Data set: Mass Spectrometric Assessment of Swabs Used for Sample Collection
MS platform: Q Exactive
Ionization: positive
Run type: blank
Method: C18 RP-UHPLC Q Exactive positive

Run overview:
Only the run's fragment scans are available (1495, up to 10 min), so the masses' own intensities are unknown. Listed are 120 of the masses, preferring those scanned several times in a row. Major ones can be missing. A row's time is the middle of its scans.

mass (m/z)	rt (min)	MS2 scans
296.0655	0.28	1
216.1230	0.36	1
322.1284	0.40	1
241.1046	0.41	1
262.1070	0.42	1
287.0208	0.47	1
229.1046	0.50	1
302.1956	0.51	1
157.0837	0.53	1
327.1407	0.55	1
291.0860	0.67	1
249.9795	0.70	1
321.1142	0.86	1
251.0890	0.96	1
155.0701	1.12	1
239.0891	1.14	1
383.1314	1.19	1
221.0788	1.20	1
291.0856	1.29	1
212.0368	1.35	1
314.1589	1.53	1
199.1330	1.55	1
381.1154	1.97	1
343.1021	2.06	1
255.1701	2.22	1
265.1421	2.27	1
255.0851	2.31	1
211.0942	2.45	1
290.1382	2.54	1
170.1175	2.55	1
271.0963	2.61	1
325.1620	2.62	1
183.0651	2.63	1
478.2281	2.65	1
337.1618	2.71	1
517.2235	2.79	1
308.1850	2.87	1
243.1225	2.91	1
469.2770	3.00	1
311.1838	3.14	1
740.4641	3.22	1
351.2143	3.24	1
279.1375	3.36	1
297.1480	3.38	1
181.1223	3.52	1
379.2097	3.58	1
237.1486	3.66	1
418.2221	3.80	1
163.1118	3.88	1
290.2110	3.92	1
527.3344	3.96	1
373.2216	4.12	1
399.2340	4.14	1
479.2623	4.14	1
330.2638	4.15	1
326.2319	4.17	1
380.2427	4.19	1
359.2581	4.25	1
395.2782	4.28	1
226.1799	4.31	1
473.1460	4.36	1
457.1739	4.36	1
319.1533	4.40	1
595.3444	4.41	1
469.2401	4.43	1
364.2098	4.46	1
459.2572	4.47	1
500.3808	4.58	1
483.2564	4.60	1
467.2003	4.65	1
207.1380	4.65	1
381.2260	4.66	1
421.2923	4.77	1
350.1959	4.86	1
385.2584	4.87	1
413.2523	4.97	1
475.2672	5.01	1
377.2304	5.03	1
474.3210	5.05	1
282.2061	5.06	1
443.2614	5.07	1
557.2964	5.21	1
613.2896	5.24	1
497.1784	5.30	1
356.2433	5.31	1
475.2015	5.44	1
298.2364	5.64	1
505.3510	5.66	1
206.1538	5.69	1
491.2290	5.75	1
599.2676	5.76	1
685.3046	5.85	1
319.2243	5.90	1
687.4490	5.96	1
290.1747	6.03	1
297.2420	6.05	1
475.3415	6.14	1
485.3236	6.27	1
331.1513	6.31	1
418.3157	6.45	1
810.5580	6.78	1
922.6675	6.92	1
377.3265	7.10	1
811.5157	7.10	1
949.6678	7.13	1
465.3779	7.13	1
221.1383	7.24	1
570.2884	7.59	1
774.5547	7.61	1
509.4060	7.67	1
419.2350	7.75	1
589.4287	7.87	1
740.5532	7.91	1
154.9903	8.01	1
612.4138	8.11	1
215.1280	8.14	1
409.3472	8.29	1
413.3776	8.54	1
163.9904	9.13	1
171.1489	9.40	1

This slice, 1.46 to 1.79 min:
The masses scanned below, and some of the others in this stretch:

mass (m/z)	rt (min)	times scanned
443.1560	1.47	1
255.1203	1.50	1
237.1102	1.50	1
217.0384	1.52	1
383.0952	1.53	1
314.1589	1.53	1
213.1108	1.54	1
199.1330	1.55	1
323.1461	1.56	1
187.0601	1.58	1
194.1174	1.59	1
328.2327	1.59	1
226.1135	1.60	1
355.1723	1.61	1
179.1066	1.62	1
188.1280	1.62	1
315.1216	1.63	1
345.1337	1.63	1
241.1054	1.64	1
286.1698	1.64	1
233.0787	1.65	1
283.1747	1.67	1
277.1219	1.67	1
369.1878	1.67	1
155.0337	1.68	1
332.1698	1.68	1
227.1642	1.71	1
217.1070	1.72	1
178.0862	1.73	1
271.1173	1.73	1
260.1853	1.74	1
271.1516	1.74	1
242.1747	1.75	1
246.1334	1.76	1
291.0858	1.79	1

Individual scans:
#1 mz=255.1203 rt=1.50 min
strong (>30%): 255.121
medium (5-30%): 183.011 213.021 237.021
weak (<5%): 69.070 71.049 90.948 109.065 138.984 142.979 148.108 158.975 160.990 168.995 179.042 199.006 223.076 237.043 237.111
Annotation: Neutral losses: H2O to 237.111. Low-mass fragments fit 148.108 C5H14N3O2+, 71.049 C4H7O+, 69.070 C5H9+. No formula scored well. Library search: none.

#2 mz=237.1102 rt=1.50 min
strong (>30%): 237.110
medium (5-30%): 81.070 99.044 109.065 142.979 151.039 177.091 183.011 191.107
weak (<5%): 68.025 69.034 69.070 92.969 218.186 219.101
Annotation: Low-mass fragments fit 109.065 C7H9O+, 99.044 C5H7O2+, 81.070 C6H9+, 69.070 C5H9+, 69.034 C4H5O+. No formula scored well. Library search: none.

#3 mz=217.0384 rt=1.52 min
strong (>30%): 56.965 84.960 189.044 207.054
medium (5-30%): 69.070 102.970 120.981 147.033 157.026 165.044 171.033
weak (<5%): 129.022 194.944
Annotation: Neutral losses: CO to 189.044, CH2O2 to 171.033. Low-mass fragments fit 69.070 C5H9+. No formula scored well. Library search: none.

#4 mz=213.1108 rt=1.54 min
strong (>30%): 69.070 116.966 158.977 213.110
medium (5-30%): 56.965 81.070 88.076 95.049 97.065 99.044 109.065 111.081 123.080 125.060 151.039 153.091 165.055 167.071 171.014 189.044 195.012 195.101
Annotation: Neutral losses: H2O to 195.101, C2H4O2 to 153.091. Low-mass fragments fit 167.071 C9H11O3+, 125.060 C7H9O2+, 111.081 C7H11O+, 109.065 C7H9O+, 99.044 C5H7O2+, 97.065 C6H9O+, 95.049 C6H7O+, 88.076 C4H10NO+, 81.070 C6H9+, 69.070 C5H9+. No formula scored well. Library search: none.

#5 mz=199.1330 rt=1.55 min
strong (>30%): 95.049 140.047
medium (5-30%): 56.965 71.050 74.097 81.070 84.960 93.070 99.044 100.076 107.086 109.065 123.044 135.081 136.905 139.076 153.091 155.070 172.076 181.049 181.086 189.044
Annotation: C11H19O3+; most likely C11H18O3 as [M+H]+. No structure assigned.

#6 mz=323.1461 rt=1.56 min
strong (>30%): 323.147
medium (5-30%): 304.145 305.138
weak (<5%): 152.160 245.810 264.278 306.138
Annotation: Tentative composition C15H24NaO6+.

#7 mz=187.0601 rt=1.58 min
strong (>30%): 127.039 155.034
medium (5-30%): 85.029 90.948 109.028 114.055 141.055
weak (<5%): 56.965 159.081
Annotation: C8H11O5+; most likely C8H10O5 as [M+H]+. No structure assigned. (p = 0.91).
Assigned peaks:
- 155.034 C7H7O4+ (CH4O lost)
- 141.055 C7H9O3+ (CH2O2 lost)
- 127.039 C6H7O3+ (C2H4O2 lost)
- 109.028 C6H5O2+ (C2H6O3 lost)
- 85.029 C4H5O2+
Chance of each structure for C8H10O5 [M+H]+:
- 0.08 5,6-dimethoxybenzene-1,2,4-triol, COc1c(O)cc(O)c(O)c1OC
- 0.07 3,6-dimethoxybenzene-1,2,4-triol, COc1cc(O)c(OC)c(O)c1O (in silico)
- 0.04 2,4-dimethoxybenzene-1,3,5-triol, COc1c(O)cc(O)c(OC)c1O
- 0.04 4R-Talactone B, COC(=O)CC1=C(O)C(=O)OC1C
- 0.77 not listed

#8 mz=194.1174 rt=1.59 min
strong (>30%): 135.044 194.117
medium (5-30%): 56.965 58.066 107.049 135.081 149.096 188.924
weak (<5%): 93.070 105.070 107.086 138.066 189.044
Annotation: Ion formula C11H16NO2+; adduct and structure open. (p = 1.00).
Assigned peaks:
- 194.117 C11H16NO2+ (precursor)
- 149.096 C10H13O+ (CH3NO lost)
- 135.081 C9H11O+ (C2H5NO lost)
- 135.044 C8H7O2+ (C3H9N lost)
- 107.086 C8H11+ (C3H5NO2 lost)
- 107.049 C7H7O+ (C4H9NO lost)
- 105.070 C8H9+ (C3H7NO2 lost)
- 93.070 C7H9+

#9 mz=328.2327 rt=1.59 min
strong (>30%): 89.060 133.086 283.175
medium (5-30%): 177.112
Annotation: [M+NH4]+ of C14H30O7; best candidate, uncertain: CCOCCOCCOCCOCCOCCOCCO. (p = 0.63).
Assigned peaks:
- 283.175 C12H27O7+ (C2H7N lost)
- 177.112 C8H17O4+
- 133.086 C6H13O3+
- 89.060 C4H9O2+
Chance of each structure for C14H30O7 [M+NH4]+:
- 0.63 CCOCCOCCOCCOCCOCCOCCO
- 0.37 not listed

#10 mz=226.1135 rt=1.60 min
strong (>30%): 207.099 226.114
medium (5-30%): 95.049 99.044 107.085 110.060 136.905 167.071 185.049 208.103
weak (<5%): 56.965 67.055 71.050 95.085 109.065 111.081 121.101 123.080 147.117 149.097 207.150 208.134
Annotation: Low-mass fragments fit 149.097 C10H13O+, 147.117 C11H15+. No formula scored well. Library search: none.

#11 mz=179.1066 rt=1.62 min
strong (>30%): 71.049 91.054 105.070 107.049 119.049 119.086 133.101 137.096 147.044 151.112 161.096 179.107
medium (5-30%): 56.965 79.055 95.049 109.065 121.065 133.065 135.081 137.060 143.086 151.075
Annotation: C11H15O2+; most likely C11H14O2 as [M+H]+. No structure assigned. (p = 0.74).
Assigned peaks:
- 179.107 C11H15O2+ (precursor)
- 161.096 C11H13O+ (H2O lost)
- 151.112 C10H15O+ (CO lost)
- 151.075 C9H11O2+ (C2H4 lost)
- 143.086 C11H11+ (2 H2O lost)
- 137.096 C9H13O+ (C2H2O lost)
- 137.060 C8H9O2+ (C3H6 lost)
- 135.081 C9H11O+ (C2H4O lost)
- 133.101 C10H13+ (CH2O2 lost)
- 133.065 C9H9O+ (C2H6O lost)
- 121.065 C8H9O+ (C3H6O lost)
- 119.086 C9H11+ (C2H4O2 lost)
- 119.049 C8H7O+ (C3H8O lost)
- 109.065 C7H9O+ (C4H6O lost)
- 107.049 C7H7O+ (C4H8O lost)
- 105.070 C8H9+ (C3H6O2 lost)
- 95.049 C6H7O+ (C5H8O lost)
- 91.054 C7H7+ (C4H8O2 lost)
- 79.055 C6H7+
- 71.049 C4H7O+
Chance of each structure:
- 0.19 Loliolide, CC1(C)CC(O)CC2(C)OC(=O)C=C12 as [M+H-H2O]+
- 0.04 4a,7-dimethyl-6,8a-dihydro-5H-chromen-2-one, CC1=CC2OC(=O)C=CC2(C)CC1 as [M+H]+
- 0.77 not listed

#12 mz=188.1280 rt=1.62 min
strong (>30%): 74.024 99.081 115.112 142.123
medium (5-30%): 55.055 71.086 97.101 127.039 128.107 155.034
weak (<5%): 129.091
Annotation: Ion formula C9H18NO3+; adduct and structure open. (p = 1.00).
Assigned peaks:
- 142.123 C8H16NO+ (CH2O2 lost)
- 129.091 C7H13O2+ (C2H5NO lost)
- 128.107 C7H14NO+ (C2H4O2 lost)
- 115.112 C7H15O+ (C2H3NO2 lost)
- 99.081 C6H11O+ (C3H7NO2 lost)
- 97.101 C7H13+ (C2H5NO3 lost)
- 74.024 C2H4NO2+
- 71.086 C5H11+
- 55.055 C4H7+

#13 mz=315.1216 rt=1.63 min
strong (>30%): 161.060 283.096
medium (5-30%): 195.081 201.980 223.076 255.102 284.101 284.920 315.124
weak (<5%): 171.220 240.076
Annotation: Neutral losses: CH4O to 283.096, C2H4O2 to 255.102. Candidate ion formulas, none certain: C18H19O5+, score 0.54. Top candidate: [M+H]+ of C18H18O5. Under C18H19O5+: assigned ions: 283.096 C17H15O4+, 255.102 C16H15O3+, 223.076 C15H11O2+, 195.081 C14H11O+, 161.060 C10H9O2+. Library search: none.

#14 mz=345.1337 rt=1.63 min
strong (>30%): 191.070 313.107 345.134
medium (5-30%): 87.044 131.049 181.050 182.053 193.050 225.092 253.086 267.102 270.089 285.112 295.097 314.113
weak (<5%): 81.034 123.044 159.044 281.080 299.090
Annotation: Ion formula C19H21O6+; adduct and structure open. (p = 0.99).
Assigned peaks:
- 345.134 C19H21O6+ (precursor)
- 313.107 C18H17O5+ (CH4O lost)
- 295.097 C18H15O4+
- 285.112 C17H17O4+ (C2H4O2 lost)
- 281.080 C17H13O4+
- 267.102 C17H15O3+ (C2H6O3 lost)
- 253.086 C16H13O3+ (C3H8O3 lost)
- 225.092 C15H13O2+
- 193.050 C10H9O4+
- 191.070 C11H11O3+
- 181.050 C9H9O4+
- 159.044 C10H7O2+
- 131.049 C9H7O+
- 123.044 C7H7O2+
- 87.044 C4H7O2+
- 81.034 C5H5O+

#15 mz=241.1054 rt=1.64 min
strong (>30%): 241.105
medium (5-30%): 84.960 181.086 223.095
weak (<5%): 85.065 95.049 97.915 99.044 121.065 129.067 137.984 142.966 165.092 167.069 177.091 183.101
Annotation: Neutral losses: H2O to 223.095. Low-mass fragments fit 121.065 C8H9O+, 99.044 C5H7O2+, 95.049 C6H7O+, 85.065 C5H9O+. No formula scored well. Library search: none.

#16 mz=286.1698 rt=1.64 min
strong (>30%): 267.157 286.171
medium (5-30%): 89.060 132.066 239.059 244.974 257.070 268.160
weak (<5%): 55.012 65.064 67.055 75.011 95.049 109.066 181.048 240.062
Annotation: Low-mass fragments fit 95.049 C6H7O+, 67.055 C5H7+. No formula scored well. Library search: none.

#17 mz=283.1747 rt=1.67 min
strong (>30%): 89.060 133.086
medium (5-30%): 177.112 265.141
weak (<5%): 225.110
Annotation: [M+H]+ of C12H26O7, probably Hexaethylene glycol, OCCOCCOCCOCCOCCOCCO. (p = 0.82).
Assigned peaks:
- 177.112 C8H17O4+ (piece *CCOCCOCCOCCO)
- 133.086 C6H13O3+ (piece *CCOCCOCCO)
- 89.060 C4H9O2+ (piece *CCOCCO)
Chance of each structure for C12H26O7 [M+H]+:
- 0.82 Hexaethylene glycol, OCCOCCOCCOCCOCCOCCO
- 0.18 not listed

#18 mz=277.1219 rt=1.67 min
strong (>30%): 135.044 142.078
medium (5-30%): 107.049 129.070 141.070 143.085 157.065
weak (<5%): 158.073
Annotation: Ion formula C19H17O2+; adduct and structure open. (p = 0.99).
Assigned peaks:
- 157.065 C11H9O+
- 143.085 C11H11+
- 142.078 C11H10+•
- 141.070 C11H9+
- 135.044 C8H7O2+
- 129.070 C10H9+
- 107.049 C7H7O+

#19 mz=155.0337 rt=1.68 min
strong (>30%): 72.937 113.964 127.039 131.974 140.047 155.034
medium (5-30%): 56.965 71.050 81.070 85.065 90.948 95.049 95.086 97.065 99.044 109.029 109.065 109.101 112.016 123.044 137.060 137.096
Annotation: C7H7O4+; most likely C7H6O4 as [M+H]+. No structure assigned. Some main peaks are unassigned, so the spectrum may be mixed.

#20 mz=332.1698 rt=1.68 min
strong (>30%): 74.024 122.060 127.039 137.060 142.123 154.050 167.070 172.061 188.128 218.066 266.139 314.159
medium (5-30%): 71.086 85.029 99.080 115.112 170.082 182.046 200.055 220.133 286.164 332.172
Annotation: Ion formula C15H26NO7+; adduct and structure open. (p = 0.95).
Assigned peaks:
- 332.172 C15H26NO7+ (precursor)
- 314.159 C15H24NO6+ (H2O lost)
- 266.139 C14H20NO4+
- 220.133 C13H18NO2+
- 218.066 C8H12NO6+
- 200.055 C8H10NO5+
- 188.128 C9H18NO3+
- 172.061 C7H10NO4+
- 170.082 C8H12NO3+
- 167.070 C9H11O3+
- 154.050 C7H8NO3+
- 142.123 C8H16NO+
- 137.060 C8H9O2+
- 127.039 C6H7O3+
- 122.060 C7H8NO+
- 115.112 C7H15O+
- 99.080 C6H11O+
- 85.029 C4H5O2+
- 74.024 C2H4NO2+
- 71.086 C5H11+

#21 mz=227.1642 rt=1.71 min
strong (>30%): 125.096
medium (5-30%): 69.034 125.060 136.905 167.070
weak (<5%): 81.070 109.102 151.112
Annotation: C13H23O3+; most likely C13H22O3 as [M+H]+. No structure assigned. (p = 0.92).
Assigned peaks:
- 151.112 C10H15O+ (C3H8O2 lost)
- 125.060 C7H9O2+
- 109.102 C8H13+
- 81.070 C6H9+
- 69.034 C4H5O+

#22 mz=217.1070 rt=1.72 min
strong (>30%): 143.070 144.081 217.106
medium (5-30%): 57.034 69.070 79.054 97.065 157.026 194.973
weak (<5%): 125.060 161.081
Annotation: Tentative composition C10H17O5+. Another ion of the same compound would help confirm this.

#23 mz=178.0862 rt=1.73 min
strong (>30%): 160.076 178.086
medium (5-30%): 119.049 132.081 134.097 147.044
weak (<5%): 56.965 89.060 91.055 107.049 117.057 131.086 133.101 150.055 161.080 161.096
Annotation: C10H12NO2+; most likely C10H11NO2 as [M+H]+. No structure assigned. (p = 0.87).
Assigned peaks:
- 178.086 C10H12NO2+ (precursor)
- 160.076 C10H10NO+ (H2O lost)
- 150.055 C8H8NO2+ (C2H4 lost)
- 147.044 C9H7O2+ (CH5N lost)
- 134.097 C9H12N+ (CO2 lost)
- 132.081 C9H10N+ (CH2O2 lost)
- 119.049 C8H7O+ (C2H5NO lost)
- 107.049 C7H7O+ (C3H5NO lost)
- 91.055 C7H7+ (C3H5NO2 lost)
Chance of each structure for C10H11NO2 [M+H]+:
- 0.06 CN1CC23CC1C=CC2=CC(=O)O3
- 0.06 3-(methylaminomethyl)-3H-2-benzofuran-1-one, CNCC1OC(=O)c2ccccc21
- 0.88 not listed

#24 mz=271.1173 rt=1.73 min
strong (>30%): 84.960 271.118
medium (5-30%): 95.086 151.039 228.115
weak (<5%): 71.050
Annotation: Neutral losses: C6H8O6 to 95.086. Low-mass fragments fit 95.086 C7H11+, 71.050 C4H7O+. No formula scored well. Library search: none.

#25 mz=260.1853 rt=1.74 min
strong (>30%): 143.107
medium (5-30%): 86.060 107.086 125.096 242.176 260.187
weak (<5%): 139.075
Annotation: Ion formula C13H26NO4+; adduct and structure open. (p = 0.99).
Assigned peaks:
- 260.187 C13H26NO4+ (precursor)
- 242.176 C13H24NO3+ (H2O lost)
- 143.107 C8H15O2+
- 139.075 C8H11O2+
- 107.086 C8H11+
- 86.060 C4H8NO+

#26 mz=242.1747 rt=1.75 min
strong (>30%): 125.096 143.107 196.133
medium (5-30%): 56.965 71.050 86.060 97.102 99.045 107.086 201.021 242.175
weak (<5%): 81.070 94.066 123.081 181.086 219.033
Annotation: Ion formula C13H24NO3+; adduct and structure open. (p = 0.93).
Assigned peaks:
- 242.175 C13H24NO3+ (precursor)
- 196.133 C11H18NO2+ (C2H6O lost)
- 143.107 C8H15O2+ (C5H9NO lost)
- 107.086 C8H11+
- 99.045 C5H7O2+
- 97.102 C7H13+
- 94.066 C6H8N+
- 86.060 C4H8NO+
- 81.070 C6H9+
- 71.050 C4H7O+

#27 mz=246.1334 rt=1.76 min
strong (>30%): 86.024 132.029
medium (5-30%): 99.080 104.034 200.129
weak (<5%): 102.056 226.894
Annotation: C11H20NO5+; most likely C11H19NO5 as [M+H]+. No structure assigned. (p = 0.97). Likely class: Carboxylic acids and derivatives.
Assigned peaks:
- 200.129 C10H18NO3+ (CH2O2 lost)
- 132.029 C4H6NO4+
- 104.034 C3H6NO3+
- 102.056 C4H8NO2+
- 99.080 C6H11O+
- 86.024 C3H4NO2+
Chance of each structure for C11H19NO5 [M+H]+:
- 0.20 CCCCCC(=O)CC(NCC(=O)O)C(=O)O (in silico)
- 0.80 not listed

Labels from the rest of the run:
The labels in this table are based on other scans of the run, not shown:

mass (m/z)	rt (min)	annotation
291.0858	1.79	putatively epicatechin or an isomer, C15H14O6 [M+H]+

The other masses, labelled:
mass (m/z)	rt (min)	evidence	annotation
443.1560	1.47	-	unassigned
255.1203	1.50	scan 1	unassigned
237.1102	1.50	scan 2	unassigned
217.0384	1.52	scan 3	unassigned
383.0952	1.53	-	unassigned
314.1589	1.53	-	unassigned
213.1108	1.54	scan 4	unassigned
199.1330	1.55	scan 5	probably C11H18O3 [M+H]+
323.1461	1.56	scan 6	tentatively C15H24NaO6+
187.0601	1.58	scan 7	probably C8H10O5 [M+H]+
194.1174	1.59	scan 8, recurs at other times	C11H16NO2+ (perhaps background, or a peak's tail)
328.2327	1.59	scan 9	tentatively CCOCCOCCOCCOCCOCCOCCO, C14H30O7 [M+NH4]+, usually a lab contaminant
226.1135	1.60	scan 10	unassigned
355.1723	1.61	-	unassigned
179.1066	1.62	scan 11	probably C11H14O2 [M+H]+
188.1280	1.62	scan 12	C9H18NO3+
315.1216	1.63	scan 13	unassigned
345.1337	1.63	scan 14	C19H21O6+
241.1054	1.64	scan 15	unassigned
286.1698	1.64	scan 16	unassigned
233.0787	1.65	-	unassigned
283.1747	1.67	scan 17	likely Hexaethylene glycol, C12H26O7 [M+H]+, usually a lab contaminant
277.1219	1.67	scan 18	C19H17O2+
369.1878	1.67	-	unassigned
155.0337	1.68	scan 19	probably C7H6O4 [M+H]+ (the spectrum may be mixed)
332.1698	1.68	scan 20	C15H26NO7+
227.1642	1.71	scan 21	probably C13H22O3 [M+H]+
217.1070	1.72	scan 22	tentatively C10H17O5+
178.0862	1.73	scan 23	probably C10H11NO2 [M+H]+
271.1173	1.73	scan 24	unassigned
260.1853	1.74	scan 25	C13H26NO4+
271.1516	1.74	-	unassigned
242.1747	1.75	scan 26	C13H24NO3+
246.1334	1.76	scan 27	probably C11H19NO5 [M+H]+